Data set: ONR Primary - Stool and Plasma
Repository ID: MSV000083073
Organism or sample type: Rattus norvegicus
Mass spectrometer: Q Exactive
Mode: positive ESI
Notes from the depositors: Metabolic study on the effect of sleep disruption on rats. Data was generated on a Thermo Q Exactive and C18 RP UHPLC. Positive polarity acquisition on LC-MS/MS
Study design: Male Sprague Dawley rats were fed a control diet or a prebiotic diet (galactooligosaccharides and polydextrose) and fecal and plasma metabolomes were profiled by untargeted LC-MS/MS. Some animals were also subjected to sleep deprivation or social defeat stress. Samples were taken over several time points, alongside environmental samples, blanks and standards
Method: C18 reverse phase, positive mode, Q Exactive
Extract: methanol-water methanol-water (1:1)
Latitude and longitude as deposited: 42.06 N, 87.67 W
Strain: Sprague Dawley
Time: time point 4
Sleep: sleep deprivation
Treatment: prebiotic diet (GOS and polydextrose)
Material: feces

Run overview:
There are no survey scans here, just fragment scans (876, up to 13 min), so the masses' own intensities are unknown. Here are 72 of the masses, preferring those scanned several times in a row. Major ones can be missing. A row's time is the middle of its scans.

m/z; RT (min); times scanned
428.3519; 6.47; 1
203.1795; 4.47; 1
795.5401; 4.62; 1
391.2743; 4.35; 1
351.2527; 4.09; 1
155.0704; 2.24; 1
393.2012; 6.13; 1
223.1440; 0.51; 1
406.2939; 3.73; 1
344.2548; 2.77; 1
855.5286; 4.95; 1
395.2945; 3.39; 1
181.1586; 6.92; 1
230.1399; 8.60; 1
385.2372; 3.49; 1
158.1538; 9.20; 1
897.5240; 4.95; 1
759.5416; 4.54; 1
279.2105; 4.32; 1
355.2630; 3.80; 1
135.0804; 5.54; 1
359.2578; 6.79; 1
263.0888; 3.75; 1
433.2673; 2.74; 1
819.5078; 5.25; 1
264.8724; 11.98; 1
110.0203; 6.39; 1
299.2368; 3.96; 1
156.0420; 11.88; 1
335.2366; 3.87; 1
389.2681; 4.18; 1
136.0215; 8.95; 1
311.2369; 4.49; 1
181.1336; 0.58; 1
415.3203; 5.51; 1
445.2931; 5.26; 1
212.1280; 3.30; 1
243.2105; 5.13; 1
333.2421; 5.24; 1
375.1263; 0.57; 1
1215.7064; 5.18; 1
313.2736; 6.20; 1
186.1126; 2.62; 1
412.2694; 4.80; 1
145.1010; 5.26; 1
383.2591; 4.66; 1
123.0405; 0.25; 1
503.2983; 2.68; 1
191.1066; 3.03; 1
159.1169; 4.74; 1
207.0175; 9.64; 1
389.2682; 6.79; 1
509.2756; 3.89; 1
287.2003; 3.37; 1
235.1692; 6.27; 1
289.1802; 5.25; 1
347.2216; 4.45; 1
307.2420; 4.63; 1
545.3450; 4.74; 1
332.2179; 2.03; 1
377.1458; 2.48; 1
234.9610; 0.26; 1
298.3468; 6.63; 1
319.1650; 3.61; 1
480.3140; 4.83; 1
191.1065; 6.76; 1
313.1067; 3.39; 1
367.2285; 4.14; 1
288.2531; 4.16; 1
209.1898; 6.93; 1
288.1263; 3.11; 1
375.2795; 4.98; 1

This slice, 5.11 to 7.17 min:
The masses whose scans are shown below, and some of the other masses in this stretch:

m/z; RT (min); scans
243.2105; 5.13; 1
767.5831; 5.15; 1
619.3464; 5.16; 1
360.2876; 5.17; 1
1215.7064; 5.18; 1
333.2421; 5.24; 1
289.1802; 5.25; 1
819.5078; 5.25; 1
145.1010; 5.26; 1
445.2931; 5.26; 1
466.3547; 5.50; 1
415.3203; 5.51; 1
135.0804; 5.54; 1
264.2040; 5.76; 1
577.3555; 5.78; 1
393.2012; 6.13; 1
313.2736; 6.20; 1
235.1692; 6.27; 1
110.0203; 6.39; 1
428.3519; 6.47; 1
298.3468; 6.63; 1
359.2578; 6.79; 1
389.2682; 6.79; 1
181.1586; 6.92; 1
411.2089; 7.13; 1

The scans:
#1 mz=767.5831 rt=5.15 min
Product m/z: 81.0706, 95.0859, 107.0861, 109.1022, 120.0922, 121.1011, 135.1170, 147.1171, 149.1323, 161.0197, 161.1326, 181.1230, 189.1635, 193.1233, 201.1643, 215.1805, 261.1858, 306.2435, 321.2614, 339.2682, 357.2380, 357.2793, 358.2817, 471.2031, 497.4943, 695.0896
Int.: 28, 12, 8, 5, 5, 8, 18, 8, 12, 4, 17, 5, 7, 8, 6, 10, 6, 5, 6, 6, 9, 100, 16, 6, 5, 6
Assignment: Tentatively CC(CCC(=O)OC1CCC2(C)C(CCC3C2CC(O)C2(C)C(C(C)CCC(=O)O)CCC32)C1)C1CCC2C3CCC4CC(O)CCC4(C)C3CC(O)C12C or a related isomer (C48H78O7, [M+H]+). Class: Steroids and steroid derivatives.
Peaks:
81.0706 C6H9+
95.0859 C7H11+
107.0861 C8H11+
109.1022 C8H13+
121.1011 C9H13+
135.1170 C10H15+
147.1171 C11H15+
149.1323 C11H17+
161.1326 C12H17+
181.1230 C11H17O2+
189.1635 C14H21+
193.1233 C12H17O2+
201.1643 C15H21+
215.1805 C16H23+
261.1858 C17H25O2+
339.2682 C24H35O+
357.2793 C24H37O2+
497.4943 C32H65O3+

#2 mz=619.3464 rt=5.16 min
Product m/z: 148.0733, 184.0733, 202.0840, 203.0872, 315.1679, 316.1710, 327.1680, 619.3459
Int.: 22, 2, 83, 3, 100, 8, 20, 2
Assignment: [M+Na]+ of C33H48N4O6, probably Stercobilinogen, CCC1C(=O)NC(Cc2[nH]c(Cc3[nH]c(CC4NC(=O)C(C)C4CC)c(C)c3CCC(=O)O)c(CCC(=O)O)c2C)C1C.
Structure candidates for C33H48N4O6 [M+Na]+, most likely first:
Stercobilinogen, CCC1C(=O)NC(Cc2[nH]c(Cc3[nH]c(CC4NC(=O)C(C)C4CC)c(C)c3CCC(=O)O)c(CCC(=O)O)c2C)C1C (0.77)
none of these (0.23)
Peaks:
148.0733 C7H11NNaO+
202.0840 C10H13NNaO2+
619.3459 C33H48N4NaO6+ (precursor)

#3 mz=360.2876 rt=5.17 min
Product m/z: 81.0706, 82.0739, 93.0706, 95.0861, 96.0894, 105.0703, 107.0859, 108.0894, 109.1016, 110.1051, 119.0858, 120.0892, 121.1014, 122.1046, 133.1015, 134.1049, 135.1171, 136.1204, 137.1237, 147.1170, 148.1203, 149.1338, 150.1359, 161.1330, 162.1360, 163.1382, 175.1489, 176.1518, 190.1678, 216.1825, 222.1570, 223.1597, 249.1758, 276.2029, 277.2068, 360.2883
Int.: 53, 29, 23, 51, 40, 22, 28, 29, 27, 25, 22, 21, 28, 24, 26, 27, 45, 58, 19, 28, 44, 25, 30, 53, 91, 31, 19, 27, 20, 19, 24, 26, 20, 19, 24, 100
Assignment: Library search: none. No confident formula. By mass alone: 147.1170 C11H15+, 135.1171 C10H15+, 133.1015 C10H13+, 121.1014 C9H13+, 119.0858 C9H11+, 109.1016 C8H13+, 107.0859 C8H11+, 105.0703 C8H9+, 95.0861 C7H11+, 93.0706 C7H9+, 81.0706 C6H9+.

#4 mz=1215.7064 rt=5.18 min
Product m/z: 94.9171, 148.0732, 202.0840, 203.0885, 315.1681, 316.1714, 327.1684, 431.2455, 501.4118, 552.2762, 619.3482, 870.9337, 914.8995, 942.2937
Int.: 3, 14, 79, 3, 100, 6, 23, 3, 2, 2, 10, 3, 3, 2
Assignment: Elutes with scan 2, and the two masses fit one molecule, C33H48N4O6, as [M+Na]+ there and [2M+Na]+ here. So this ion is probably C66H96N8NaO12+.
Peaks:
148.0732 C7H11NNaO+

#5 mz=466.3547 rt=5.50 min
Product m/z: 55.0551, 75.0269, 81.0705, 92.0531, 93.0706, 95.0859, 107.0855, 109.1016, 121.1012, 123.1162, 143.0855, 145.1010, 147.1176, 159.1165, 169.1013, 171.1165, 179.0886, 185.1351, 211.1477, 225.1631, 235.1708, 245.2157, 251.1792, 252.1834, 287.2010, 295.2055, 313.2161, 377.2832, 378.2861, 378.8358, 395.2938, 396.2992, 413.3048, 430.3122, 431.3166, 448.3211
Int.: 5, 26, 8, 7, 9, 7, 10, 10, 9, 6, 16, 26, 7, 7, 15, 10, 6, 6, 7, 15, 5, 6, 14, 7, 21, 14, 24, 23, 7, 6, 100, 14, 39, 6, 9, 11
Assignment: Ion C27H48NO5+, likely [M+NH4]+ of C27H44O5; structure open.

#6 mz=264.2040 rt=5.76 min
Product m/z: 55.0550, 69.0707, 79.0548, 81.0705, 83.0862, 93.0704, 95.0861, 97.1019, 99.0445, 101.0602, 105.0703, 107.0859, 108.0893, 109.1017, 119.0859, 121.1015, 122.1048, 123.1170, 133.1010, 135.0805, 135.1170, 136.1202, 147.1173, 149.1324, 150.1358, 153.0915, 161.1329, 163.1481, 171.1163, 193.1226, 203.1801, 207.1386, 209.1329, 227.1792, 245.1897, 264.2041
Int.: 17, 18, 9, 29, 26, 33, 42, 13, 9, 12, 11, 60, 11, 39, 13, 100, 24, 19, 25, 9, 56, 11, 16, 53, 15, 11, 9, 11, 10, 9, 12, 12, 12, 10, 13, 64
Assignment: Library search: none. No confident formula. By mass alone: 123.1170 C9H15+, 109.1017 C8H13+, 97.1019 C7H13+, 95.0861 C7H11+, 83.0862 C6H11+, 81.0705 C6H9+.

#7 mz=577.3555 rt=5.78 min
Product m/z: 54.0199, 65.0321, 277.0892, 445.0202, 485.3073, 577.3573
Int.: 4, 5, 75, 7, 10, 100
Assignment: Ion formula probably C40H46N2Na+. Another ion of the same compound would help confirm this.
Peaks:
277.0892 C21H11N+•
577.3573 C40H46N2Na+ (precursor)

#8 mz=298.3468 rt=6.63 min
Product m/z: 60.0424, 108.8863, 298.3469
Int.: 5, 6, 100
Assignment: Ion formula probably C20H44N+. This scan alone may not settle the call.

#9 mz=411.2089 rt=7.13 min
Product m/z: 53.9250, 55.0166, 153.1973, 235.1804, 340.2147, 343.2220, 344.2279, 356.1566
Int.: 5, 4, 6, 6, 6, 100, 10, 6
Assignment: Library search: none. Tentative formulas, best first: C24H31N2O2S+, score 0.12.

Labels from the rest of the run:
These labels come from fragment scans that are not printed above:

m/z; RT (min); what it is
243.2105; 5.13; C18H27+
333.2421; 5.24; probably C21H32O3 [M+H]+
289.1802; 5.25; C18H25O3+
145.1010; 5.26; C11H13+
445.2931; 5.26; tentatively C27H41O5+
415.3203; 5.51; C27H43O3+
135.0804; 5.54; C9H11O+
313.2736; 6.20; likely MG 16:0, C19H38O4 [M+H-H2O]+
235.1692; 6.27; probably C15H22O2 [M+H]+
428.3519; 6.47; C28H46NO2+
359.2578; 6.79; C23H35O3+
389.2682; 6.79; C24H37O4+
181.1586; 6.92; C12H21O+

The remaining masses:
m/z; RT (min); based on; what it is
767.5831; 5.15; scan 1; tentatively CC(CCC(=O)OC1CCC2(C)C(CCC3C2CC(O)C2(C)C(C(C)CCC(=O)O)CCC32)C1)C1CCC2C3CCC4CC(O)CCC4(C)C3CC(O)C12C or an isomer, C48H78O7 [M+H]+
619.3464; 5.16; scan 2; likely Stercobilinogen, C33H48N4O6 [M+Na]+
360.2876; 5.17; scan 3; unlabelled
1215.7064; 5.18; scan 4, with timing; probably [2M+Na]+ of the molecule that gives 619.3464 (likely Stercobilinogen)
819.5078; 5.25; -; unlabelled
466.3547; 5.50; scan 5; probably C27H44O5 [M+NH4]+
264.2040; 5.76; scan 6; unlabelled
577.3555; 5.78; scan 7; tentatively C40H46N2Na+
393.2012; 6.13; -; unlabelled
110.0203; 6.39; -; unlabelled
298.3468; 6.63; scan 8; tentatively C20H44N+
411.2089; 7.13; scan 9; unlabelled

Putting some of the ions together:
- At 5.16 min, 2 masses probably come from one molecule, likely Stercobilinogen (C33H48N4O6): 619.3464 [M+Na]+ and 1215.7064 [2M+Na]+.